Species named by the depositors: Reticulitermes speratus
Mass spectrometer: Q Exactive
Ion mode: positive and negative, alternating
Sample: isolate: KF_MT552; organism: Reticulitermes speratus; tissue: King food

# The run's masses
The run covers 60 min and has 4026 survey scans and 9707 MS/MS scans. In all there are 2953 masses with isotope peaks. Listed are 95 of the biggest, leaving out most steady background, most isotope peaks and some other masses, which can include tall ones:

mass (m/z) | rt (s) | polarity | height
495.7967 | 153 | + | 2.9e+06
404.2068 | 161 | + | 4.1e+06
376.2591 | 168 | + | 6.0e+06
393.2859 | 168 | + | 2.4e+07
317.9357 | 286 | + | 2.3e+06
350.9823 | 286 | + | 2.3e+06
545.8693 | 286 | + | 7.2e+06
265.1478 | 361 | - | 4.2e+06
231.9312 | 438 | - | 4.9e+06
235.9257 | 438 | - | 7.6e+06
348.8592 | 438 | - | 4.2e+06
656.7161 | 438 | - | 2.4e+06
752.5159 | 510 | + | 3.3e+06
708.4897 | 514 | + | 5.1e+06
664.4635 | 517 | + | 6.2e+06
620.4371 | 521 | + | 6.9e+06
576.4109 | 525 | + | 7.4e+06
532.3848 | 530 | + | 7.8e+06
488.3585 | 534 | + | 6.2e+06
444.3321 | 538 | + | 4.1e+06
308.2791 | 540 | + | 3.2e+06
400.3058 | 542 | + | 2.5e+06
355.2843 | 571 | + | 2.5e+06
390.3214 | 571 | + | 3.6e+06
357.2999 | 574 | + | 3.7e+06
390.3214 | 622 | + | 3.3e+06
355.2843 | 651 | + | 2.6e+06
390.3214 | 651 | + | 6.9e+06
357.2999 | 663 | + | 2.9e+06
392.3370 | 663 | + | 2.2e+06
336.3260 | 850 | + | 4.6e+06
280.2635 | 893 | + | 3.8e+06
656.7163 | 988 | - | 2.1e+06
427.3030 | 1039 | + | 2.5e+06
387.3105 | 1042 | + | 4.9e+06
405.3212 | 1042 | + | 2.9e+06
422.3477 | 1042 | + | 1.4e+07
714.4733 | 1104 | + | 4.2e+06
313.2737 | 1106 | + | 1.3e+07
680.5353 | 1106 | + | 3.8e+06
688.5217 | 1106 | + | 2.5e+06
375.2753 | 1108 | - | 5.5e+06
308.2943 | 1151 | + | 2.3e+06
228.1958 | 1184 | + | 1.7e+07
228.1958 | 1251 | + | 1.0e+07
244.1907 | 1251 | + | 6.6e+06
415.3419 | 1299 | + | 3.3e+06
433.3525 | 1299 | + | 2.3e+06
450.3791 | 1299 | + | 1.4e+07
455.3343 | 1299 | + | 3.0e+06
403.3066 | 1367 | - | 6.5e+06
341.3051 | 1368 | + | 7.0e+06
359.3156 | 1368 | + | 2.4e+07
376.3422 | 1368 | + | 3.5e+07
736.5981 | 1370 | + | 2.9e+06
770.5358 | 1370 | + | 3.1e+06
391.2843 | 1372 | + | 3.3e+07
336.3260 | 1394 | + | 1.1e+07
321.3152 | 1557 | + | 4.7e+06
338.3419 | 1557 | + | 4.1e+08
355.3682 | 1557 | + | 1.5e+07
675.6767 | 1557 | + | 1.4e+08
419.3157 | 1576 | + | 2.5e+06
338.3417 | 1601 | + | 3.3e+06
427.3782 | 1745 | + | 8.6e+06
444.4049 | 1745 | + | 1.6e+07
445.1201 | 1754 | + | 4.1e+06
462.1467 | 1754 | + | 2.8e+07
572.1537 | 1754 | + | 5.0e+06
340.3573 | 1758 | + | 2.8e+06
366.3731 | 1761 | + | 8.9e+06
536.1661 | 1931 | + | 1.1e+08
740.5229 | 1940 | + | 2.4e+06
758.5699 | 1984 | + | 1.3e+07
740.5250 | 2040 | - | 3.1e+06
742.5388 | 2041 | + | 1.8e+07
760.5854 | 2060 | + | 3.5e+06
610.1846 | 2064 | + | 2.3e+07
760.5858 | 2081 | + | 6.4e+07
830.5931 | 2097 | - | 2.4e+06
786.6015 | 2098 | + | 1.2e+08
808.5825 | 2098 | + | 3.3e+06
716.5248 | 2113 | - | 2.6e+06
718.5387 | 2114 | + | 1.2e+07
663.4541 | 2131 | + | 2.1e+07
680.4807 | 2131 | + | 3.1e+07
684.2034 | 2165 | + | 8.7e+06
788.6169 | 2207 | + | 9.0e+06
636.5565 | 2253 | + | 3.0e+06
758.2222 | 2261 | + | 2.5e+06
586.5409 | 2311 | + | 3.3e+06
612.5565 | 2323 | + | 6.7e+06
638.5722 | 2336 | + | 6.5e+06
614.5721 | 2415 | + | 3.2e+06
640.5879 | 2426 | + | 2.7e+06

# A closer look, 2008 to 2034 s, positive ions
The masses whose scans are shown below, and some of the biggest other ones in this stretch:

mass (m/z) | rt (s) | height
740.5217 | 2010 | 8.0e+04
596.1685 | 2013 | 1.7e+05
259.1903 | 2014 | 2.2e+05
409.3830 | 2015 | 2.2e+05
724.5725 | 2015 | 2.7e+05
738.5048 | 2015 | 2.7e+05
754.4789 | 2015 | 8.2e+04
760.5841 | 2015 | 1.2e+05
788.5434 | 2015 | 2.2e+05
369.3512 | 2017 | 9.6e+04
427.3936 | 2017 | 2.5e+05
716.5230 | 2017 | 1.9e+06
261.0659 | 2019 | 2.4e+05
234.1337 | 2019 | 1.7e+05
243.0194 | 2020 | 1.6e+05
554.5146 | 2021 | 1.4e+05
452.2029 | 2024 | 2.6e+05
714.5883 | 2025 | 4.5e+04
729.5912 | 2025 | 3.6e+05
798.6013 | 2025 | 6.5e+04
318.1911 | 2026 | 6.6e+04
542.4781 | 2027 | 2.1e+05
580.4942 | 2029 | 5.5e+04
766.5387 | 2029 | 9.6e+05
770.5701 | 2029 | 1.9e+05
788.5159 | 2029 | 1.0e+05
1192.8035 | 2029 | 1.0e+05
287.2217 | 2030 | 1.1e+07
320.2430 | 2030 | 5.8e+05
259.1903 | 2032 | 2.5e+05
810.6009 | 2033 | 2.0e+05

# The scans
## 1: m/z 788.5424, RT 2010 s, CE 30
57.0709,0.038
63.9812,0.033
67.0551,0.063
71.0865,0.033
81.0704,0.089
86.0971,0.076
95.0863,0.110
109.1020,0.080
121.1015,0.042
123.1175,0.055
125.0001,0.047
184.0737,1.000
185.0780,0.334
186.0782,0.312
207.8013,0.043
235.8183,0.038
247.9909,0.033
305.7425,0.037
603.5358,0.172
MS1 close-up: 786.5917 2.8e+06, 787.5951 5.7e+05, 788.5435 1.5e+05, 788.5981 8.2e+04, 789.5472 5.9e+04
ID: Likely the lipid PS 36:2 (C42H78NO10P, [M+H]+). (p = 0.83).
Peak assignments:
- 67.0551 C5H7+
- 81.0704 C6H9+
- 86.0971 C5H12N+
- 95.0863 C7H11+
- 109.1020 C8H13+
- 121.1015 C9H13+
- 123.1175 C9H15+
- 125.0001 C2H6O4P+
- 184.0737 C5H15NO4P+
- 603.5358 C39H71O4+ (C3H8NO6P lost)

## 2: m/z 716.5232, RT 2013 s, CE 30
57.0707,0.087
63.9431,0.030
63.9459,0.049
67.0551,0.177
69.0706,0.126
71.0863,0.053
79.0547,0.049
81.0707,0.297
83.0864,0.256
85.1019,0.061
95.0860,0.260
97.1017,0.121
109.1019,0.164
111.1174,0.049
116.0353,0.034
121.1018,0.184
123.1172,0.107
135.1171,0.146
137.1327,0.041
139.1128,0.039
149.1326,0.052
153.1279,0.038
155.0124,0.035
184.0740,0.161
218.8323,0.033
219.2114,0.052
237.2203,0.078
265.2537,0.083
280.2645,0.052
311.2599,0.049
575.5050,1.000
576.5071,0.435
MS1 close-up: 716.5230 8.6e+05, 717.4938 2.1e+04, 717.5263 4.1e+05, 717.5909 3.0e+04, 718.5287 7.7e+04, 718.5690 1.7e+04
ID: The ion is C39H75NO8P+. (p = 1.00). Likely class: Glycerophospholipids.
Peak assignments:
- 57.0707 C4H9+
- 67.0551 C5H7+
- 69.0706 C5H9+
- 71.0863 C5H11+
- 79.0547 C6H7+
- 81.0707 C6H9+
- 83.0864 C6H11+
- 85.1019 C6H13+
- 95.0860 C7H11+
- 97.1017 C7H13+
- 109.1019 C8H13+
- 111.1174 C8H15+
- 121.1018 C9H13+
- 123.1172 C9H15+
- 135.1171 C10H15+
- 137.1327 C10H17+
- 149.1326 C11H17+
- 184.0740 C5H15NO4P+
- 219.2114 C16H27+
- 265.2537 C18H33O+
- 280.2645 C18H34NO+
- 311.2599 C19H35O3+
- 575.5050 C37H67O4+ (C2H8NO4P lost)

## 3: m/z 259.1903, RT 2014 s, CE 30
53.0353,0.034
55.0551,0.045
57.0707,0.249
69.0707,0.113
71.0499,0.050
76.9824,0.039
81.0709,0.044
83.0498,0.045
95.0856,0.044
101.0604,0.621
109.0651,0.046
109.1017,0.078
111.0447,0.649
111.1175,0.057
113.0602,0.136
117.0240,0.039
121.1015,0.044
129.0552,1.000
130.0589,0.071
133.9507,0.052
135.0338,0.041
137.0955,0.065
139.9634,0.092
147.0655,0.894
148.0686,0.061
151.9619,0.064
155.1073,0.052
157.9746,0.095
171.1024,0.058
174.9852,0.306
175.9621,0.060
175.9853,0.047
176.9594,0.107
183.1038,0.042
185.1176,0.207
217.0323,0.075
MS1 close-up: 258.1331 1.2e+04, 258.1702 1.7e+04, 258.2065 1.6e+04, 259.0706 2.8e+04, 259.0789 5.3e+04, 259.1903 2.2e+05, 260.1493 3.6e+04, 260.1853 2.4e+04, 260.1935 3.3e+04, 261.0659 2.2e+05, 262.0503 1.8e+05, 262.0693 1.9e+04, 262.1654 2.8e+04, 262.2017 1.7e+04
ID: Ion C14H27O4+, likely [M+H]+ of C14H26O4; structure open. (p = 0.98). Likely class: Fatty Acyls.
Possible structures for C14H26O4 [M+H]+ (probability):
- Diisobutyl adipate, CC(C)COC(=O)CCCCC(=O)OCC(C)C (0.49)
- dibutyladipate, CCCCOC(=O)CCCCC(=O)OCCCC (0.13)
- not listed (0.38)
Peak assignments:
- 55.0551 C4H7+
- 57.0707 C4H9+
- 69.0707 C5H9+ (C9H18O4 lost)
- 71.0499 C4H7O+ (C10H20O3 lost)
- 81.0709 C6H9+ (C8H18O4 lost)
- 83.0498 C5H7O+ (C9H20O3 lost)
- 95.0856 C7H11+ (C7H16O4 lost)
- 101.0604 C5H9O2+ (C9H18O2 lost)
- 109.0651 C7H9O+
- 109.1017 C8H13+ (C6H14O4 lost)
- 111.0447 C6H7O2+
- 111.1175 C8H15+ (C6H12O4 lost)
- 113.0602 C6H9O2+ (C8H18O2 lost)
- 121.1015 C9H13+
- 129.0552 C6H9O3+ (C8H18O lost)
- 137.0955 C9H13O+
- 147.0655 C6H11O4+ (C8H16 lost)
- 155.1073 C9H15O2+ (C5H12O2 lost)
- 171.1024 C9H15O3+ (C5H12O lost)
- 185.1176 C10H17O3+ (C4H10O lost)

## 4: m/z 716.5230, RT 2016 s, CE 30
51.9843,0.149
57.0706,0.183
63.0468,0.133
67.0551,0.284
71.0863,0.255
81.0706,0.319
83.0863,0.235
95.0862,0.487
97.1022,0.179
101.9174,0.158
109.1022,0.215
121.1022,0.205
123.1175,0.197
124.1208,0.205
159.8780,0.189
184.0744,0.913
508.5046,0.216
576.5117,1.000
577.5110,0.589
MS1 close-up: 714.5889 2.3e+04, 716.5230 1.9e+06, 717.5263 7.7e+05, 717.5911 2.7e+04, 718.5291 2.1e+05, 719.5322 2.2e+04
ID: The ion is C39H75NO8P+. (p = 1.00). Likely class: Glycerophospholipids.
Peak assignments:
- 57.0706 C4H9+
- 67.0551 C5H7+
- 71.0863 C5H11+
- 81.0706 C6H9+
- 83.0863 C6H11+
- 95.0862 C7H11+
- 97.1022 C7H13+
- 109.1022 C8H13+
- 121.1022 C9H13+
- 123.1175 C9H15+
- 184.0744 C5H15NO4P+
- 576.5117 C33H71NO4P+ (C6H4O4 lost)

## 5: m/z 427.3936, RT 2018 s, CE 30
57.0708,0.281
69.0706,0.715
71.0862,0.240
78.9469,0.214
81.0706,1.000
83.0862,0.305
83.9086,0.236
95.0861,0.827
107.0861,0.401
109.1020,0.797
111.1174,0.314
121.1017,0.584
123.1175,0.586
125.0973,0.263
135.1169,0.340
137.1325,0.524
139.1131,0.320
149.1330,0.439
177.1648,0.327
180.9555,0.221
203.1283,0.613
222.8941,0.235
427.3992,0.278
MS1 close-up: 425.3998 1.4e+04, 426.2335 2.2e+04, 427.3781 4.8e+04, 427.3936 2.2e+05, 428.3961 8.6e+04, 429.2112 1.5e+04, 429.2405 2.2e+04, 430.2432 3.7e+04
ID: The ion is C30H51O+. (p = 1.00).
Peak assignments:
- 57.0708 C4H9+
- 69.0706 C5H9+
- 71.0862 C5H11+
- 81.0706 C6H9+
- 83.0862 C6H11+
- 95.0861 C7H11+
- 107.0861 C8H11+
- 109.1020 C8H13+
- 111.1174 C8H15+
- 121.1017 C9H13+
- 123.1175 C9H15+
- 125.0973 C8H13O+
- 135.1169 C10H15+
- 137.1325 C10H17+
- 139.1131 C9H15O+
- 149.1330 C11H17+
- 177.1648 C13H21+
- 427.3992 C30H51O+ (precursor)

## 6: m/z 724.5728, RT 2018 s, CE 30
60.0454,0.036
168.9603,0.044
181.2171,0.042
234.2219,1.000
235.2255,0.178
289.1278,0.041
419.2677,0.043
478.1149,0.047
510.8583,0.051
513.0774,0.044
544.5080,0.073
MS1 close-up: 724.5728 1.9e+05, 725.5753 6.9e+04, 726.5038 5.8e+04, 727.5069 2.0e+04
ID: Formula candidates: C42H78NO8+, score 0.35.

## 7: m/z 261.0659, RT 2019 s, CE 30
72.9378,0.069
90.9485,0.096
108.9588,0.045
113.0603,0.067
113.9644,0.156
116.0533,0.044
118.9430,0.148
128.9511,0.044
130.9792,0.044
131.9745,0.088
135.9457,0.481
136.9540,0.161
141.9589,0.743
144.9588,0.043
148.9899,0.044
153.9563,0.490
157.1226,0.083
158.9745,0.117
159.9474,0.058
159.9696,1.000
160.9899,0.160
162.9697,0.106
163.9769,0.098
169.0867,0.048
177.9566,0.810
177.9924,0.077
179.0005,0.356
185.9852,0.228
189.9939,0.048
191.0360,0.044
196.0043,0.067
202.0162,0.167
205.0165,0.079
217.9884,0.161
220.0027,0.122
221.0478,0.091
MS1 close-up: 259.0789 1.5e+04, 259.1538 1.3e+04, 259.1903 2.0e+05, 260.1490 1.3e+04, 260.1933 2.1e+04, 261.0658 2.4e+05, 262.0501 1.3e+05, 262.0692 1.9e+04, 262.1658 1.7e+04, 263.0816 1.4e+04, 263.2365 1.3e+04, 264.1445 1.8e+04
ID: Reads as iron adduct ion (FeC9H19NO4+). (p = 0.83)

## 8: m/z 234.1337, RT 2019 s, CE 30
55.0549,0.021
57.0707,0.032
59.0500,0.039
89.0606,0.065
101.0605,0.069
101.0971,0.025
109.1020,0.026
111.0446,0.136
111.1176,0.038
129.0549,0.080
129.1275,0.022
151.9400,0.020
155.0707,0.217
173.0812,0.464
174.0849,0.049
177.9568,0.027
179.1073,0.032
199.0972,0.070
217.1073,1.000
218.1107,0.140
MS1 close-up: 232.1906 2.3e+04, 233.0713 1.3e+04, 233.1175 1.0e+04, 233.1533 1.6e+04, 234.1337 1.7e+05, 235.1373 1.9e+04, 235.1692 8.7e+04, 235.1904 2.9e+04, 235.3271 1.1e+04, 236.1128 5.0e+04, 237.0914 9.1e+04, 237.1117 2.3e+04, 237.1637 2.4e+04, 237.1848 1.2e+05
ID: The ion is C10H20NO5+. (p = 1.00).
Peak assignments:
- 89.0606 C4H9O2+ (C6H11NO3 lost)
- 101.0605 C5H9O2+ (C5H11NO3 lost)
- 111.0446 C6H7O2+
- 129.0549 C6H9O3+ (C4H11NO2 lost)
- 155.0707 C8H11O3+
- 173.0812 C8H13O4+ (C2H7NO lost)
- 199.0972 C10H15O4+ (H2O + NH3 lost)
- 217.1073 C10H17O5+ (NH3 lost)

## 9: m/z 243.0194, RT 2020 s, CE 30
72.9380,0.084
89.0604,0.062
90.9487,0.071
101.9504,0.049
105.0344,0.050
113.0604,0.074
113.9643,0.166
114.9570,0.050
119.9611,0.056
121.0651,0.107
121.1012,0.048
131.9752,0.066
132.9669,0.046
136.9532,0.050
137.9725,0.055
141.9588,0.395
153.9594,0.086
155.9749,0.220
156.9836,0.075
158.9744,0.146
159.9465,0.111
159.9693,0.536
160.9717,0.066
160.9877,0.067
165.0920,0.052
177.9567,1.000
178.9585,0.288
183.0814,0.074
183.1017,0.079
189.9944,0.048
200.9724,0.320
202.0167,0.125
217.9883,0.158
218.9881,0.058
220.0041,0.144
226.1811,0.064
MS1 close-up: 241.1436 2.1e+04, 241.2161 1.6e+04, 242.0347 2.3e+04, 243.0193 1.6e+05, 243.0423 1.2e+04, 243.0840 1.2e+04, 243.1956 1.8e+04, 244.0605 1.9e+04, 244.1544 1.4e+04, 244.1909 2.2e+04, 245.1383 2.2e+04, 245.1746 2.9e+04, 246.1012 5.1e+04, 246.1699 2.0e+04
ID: Reads as inorganic or metal-containing ion. (p = 0.80)

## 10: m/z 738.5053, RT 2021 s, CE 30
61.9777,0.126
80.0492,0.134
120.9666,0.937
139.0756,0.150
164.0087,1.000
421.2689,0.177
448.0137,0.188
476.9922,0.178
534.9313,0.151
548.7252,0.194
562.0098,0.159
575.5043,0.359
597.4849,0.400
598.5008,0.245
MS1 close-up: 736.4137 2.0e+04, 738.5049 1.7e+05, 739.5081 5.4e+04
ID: Elutes with scan 2, and the two masses fit one molecule, C39H74NO8P, as [M+H]+ there and [M+Na]+ here. That would make the ion C39H74NNaO8P+.

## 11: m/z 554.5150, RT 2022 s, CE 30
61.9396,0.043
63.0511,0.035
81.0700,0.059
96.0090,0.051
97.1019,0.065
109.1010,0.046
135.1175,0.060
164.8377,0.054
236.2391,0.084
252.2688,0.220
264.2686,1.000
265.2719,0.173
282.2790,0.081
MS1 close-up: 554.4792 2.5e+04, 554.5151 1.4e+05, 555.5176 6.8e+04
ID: Ion C34H68NO4+, likely [M+H]+ of C34H67NO4; structure open. (p = 0.96).
Peak assignments:
- 81.0700 C6H9+
- 96.0090 C4H2NO2+
- 97.1019 C7H13+
- 109.1010 C8H13+
- 135.1175 C10H15+
- 252.2688 C17H34N+
- 264.2686 C18H34N+
- 282.2790 C18H36NO+

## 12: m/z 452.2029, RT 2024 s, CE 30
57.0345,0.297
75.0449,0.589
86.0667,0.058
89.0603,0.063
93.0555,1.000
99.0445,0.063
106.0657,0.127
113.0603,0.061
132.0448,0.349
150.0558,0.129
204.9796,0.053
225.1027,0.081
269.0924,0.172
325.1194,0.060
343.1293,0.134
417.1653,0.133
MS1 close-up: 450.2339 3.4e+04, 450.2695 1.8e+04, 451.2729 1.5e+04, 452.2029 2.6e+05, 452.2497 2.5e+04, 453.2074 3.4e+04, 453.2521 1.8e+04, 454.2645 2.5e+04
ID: Ion C21H30N3O8+, likely [M+NH4]+ of C21H26N2O8; structure open. (p = 0.95). Likely class: Benzene and substituted derivatives.
Possible structures for C21H26N2O8 [M+NH4]+ (probability):
- O=C(Nc1ccc(Cc2ccc(NC(=O)OCC(O)CO)cc2)cc1)OCC(O)CO (in silico) (0.21)
- O=C(Nc1ccc(Cc2ccc(NC(=O)OC(CO)CO)cc2)cc1)OC(CO)CO (0.06)
- not listed (0.73)
Peak assignments:
- 57.0345 C3H5O+
- 75.0449 C3H7O2+
- 89.0603 C4H9O2+
- 93.0555 C3H9O3+
- 99.0445 C5H7O2+
- 106.0657 C7H8N+
- 113.0603 C6H9O2+
- 132.0448 C8H6NO+
- 150.0558 C8H8NO2+
- 225.1027 C14H13N2O+
- 325.1194 C18H17N2O4+
- 343.1293 C18H19N2O5+

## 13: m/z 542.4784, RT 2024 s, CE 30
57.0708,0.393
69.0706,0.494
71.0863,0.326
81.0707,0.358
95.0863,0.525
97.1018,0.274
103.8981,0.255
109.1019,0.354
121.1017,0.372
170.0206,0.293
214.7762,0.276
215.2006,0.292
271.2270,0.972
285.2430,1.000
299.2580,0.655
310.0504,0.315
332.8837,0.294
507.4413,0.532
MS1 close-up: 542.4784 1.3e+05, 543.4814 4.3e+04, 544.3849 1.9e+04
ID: Ion C32H64NO5+, likely [M+NH4]+ of C32H60O5; structure open. (p = 1.00). Likely class: Glycerolipids.
Peak assignments:
- 57.0708 C4H9+
- 69.0706 C5H9+
- 71.0863 C5H11+
- 81.0707 C6H9+
- 95.0863 C7H11+
- 97.1018 C7H13+
- 109.1019 C8H13+
- 121.1017 C9H13+
- 215.2006 C13H27O2+
- 271.2270 C16H31O3+
- 285.2430 C17H33O3+
- 299.2580 C18H35O3+
- 507.4413 C32H59O4+ (H2O + NH3 lost)

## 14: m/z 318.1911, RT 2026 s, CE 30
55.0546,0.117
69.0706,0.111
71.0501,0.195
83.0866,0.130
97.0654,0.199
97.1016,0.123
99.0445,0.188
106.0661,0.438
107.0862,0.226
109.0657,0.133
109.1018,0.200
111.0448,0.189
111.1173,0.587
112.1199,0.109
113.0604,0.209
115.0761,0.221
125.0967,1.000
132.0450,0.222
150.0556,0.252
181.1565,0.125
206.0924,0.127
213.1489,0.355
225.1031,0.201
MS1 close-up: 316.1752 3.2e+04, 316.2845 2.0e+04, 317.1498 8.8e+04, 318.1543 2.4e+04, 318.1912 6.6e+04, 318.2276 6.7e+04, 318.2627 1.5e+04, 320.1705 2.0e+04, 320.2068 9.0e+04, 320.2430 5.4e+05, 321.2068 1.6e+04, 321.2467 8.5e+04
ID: Best ion formula, uncertain: C15H28NO6+. (p = 0.78) The spectrum may be mixed.
Peak assignments:
- 55.0546 C4H7+
- 69.0706 C5H9+
- 71.0501 C4H7O+
- 83.0866 C6H11+
- 97.0654 C6H9O+
- 97.1016 C7H13+
- 99.0445 C5H7O2+
- 107.0862 C8H11+
- 109.0657 C7H9O+
- 109.1018 C8H13+
- 111.0448 C6H7O2+
- 111.1173 C8H15+
- 113.0604 C6H9O2+
- 115.0761 C6H11O2+
- 125.0967 C8H13O+ (C7H15NO5 lost)
- 150.0556 C8H8NO2+
- 213.1489 C12H21O3+ (C3H7NO3 lost)

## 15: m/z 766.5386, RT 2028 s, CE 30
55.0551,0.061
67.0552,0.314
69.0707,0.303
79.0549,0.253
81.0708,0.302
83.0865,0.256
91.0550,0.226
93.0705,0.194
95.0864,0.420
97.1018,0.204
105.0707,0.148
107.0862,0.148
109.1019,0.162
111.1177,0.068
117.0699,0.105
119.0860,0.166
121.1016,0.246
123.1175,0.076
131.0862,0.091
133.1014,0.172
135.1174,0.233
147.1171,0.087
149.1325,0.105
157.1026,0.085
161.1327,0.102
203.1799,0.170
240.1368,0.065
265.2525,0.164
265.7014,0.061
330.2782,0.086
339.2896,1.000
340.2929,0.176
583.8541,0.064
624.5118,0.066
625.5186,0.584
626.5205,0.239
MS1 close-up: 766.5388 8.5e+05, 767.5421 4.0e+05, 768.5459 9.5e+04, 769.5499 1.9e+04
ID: Lipid: PE 38:5 (C43H76NO8P, [M+H]+).
Peak assignments:
- 55.0551 C4H7+
- 67.0552 C5H7+
- 69.0707 C5H9+
- 79.0549 C6H7+
- 81.0708 C6H9+
- 83.0865 C6H11+
- 91.0550 C7H7+
- 93.0705 C7H9+
- 95.0864 C7H11+
- 97.1018 C7H13+
- 105.0707 C8H9+
- 107.0862 C8H11+
- 109.1019 C8H13+
- 111.1177 C8H15+
- 117.0699 C9H9+
- 119.0860 C9H11+
- 121.1016 C9H13+
- 123.1175 C9H15+
- 131.0862 C10H11+
- 133.1014 C10H13+
- 135.1174 C10H15+
- 147.1171 C11H15+
- 149.1325 C11H17+
- 161.1327 C12H17+
- 203.1799 C15H23+
- 240.1368 C9H23NO4P+
- 265.2525 C18H33O+
- 339.2896 C21H39O3+
- 624.5118 C37H71NO4P+ (C6H6O4 lost)

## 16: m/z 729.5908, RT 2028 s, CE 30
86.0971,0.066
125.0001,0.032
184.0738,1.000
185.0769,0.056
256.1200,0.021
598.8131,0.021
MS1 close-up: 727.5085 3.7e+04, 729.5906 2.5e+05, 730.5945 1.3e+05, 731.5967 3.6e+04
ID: sphingomyelin; SM 36:2;O2; C41H81N2O6P; [M+H]+.
Peak assignments:
- 86.0971 C5H12N+
- 184.0738 C5H15NO4P+

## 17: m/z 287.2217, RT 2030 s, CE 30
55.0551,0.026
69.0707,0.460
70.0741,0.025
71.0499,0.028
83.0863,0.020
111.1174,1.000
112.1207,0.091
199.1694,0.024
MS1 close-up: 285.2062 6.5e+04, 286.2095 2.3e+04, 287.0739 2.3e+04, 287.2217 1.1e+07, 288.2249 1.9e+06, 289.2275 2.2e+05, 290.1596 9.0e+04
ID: [M+H]+ of C16H30O4: 2,2,4-Trimethyl-1,3-pentadienol diisobutyrate, CC(C)C(=O)OCC(C)(C)C(OC(=O)C(C)C)C(C)C. (p = 0.93). Likely class: Carboxylic acids and derivatives.
Possible structures for C16H30O4 [M+H]+ (probability):
- 2,2,4-Trimethyl-1,3-pentadienol diisobutyrate, CC(C)C(=O)OCC(C)(C)C(OC(=O)C(C)C)C(C)C (0.93)
- not listed (0.07)
Peak assignments:
- 69.0707 C5H9+
- 111.1174 C8H15+ (C8H16O4 lost)

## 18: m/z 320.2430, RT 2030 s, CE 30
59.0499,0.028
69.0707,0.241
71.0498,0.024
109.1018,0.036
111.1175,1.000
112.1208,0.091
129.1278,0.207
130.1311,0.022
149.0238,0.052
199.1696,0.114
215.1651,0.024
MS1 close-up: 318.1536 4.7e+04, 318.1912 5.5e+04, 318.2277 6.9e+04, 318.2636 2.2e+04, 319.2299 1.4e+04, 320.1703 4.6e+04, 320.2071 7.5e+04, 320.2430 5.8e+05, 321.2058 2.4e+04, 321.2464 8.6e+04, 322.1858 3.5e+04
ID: Ion C16H34NO5+, likely [M+NH4]+ of C16H30O5; structure open. (p = 0.96).
Peak assignments:
- 69.0707 C5H9+
- 111.1175 C8H15+
- 129.1278 C8H17O+ (C8H17NO4 lost)
- 199.1696 C12H23O2+ (C4H11NO3 lost)

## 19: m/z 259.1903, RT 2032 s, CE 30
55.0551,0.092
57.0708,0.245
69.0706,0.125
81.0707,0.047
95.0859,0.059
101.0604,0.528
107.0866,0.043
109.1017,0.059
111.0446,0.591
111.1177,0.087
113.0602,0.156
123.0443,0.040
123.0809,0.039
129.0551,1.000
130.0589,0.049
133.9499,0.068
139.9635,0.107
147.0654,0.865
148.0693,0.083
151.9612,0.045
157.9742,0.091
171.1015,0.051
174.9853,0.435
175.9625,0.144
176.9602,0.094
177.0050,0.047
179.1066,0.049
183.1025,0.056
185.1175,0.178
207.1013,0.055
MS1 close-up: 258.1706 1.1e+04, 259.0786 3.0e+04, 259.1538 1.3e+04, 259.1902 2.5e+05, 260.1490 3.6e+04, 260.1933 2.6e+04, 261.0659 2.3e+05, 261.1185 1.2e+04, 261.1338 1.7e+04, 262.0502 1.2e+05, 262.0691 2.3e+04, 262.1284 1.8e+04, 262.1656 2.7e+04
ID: Ion C14H27O4+, likely [M+H]+ of C14H26O4; structure open. (p = 0.98). Likely class: Fatty Acyls.
Possible structures for C14H26O4 [M+H]+ (probability):
- Diisobutyl adipate, CC(C)COC(=O)CCCCC(=O)OCC(C)C (0.49)
- dibutyladipate, CCCCOC(=O)CCCCC(=O)OCCCC (0.13)
- not listed (0.38)
Peak assignments:
- 55.0551 C4H7+
- 57.0708 C4H9+
- 69.0706 C5H9+ (C9H18O4 lost)
- 81.0707 C6H9+ (C8H18O4 lost)
- 95.0859 C7H11+ (C7H16O4 lost)
- 101.0604 C5H9O2+ (C9H18O2 lost)
- 107.0866 C8H11+
- 109.1017 C8H13+ (C6H14O4 lost)
- 111.0446 C6H7O2+
- 111.1177 C8H15+ (C6H12O4 lost)
- 113.0602 C6H9O2+ (C8H18O2 lost)
- 123.0443 C7H7O2+
- 129.0551 C6H9O3+ (C8H18O lost)
- 147.0654 C6H11O4+ (C8H16 lost)
- 171.1015 C9H15O3+ (C5H12O lost)
- 179.1066 C11H15O2+
- 185.1175 C10H17O3+ (C4H10O lost)

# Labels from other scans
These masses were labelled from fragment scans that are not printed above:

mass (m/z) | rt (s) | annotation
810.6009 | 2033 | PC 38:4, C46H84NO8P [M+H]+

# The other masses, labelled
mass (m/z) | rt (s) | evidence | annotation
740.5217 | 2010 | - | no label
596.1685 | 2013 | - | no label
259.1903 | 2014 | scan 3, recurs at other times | probably C14H26O4 [M+H]+ (perhaps background, or a peak's tail)
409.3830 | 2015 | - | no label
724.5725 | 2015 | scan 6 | no label
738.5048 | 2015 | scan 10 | probably C39H74NO8P [M+Na]+
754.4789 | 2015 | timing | probably [M+K]+ of the molecule that gives 738.5048 (C39H74NO8P)
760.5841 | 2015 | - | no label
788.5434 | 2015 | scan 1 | likely PS 36:2, C42H78NO10P [M+H]+
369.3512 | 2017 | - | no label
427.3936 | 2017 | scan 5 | C30H51O+
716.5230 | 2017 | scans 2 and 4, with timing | probably [M+H]+ of the molecule that gives 738.5048 (C39H74NO8P)
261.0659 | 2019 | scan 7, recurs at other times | probably an iron adduct ion (perhaps background, or a peak's tail)
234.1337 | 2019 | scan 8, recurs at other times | C10H20NO5+ (perhaps background, or a peak's tail)
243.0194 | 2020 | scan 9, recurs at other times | probably an inorganic or metal-containing ion (perhaps background, or a peak's tail)
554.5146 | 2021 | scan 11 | probably C34H67NO4 [M+H]+
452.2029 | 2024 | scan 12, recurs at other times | probably C21H26N2O8 [M+NH4]+ (perhaps background, or a peak's tail)
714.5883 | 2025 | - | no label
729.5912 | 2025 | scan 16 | SM 36:2;O2, C41H81N2O6P [M+H]+
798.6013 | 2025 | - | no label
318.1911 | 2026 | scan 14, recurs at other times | tentatively C15H28NO6+ (the spectrum may be mixed) (perhaps background, or a peak's tail)
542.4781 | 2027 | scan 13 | probably C32H60O5 [M+NH4]+
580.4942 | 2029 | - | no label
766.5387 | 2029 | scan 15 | PE 38:5, C43H76NO8P [M+H]+
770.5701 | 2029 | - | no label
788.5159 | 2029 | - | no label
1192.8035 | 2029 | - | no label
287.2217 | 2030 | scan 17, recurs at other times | 2,2,4-Trimethyl-1,3-pentadienol diisobutyrate, C16H30O4 [M+H]+, usually a lab contaminant (perhaps background, or a peak's tail)
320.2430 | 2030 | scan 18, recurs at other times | probably C16H30O5 [M+NH4]+ (perhaps background, or a peak's tail)
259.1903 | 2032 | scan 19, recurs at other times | probably C14H26O4 [M+H]+ (perhaps background, or a peak's tail)

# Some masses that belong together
- At 2015 s, 3 masses probably come from one molecule, C39H74NO8P: 738.5048 [M+Na]+, 716.5230 [M+H]+ and 754.4789 [M+K]+.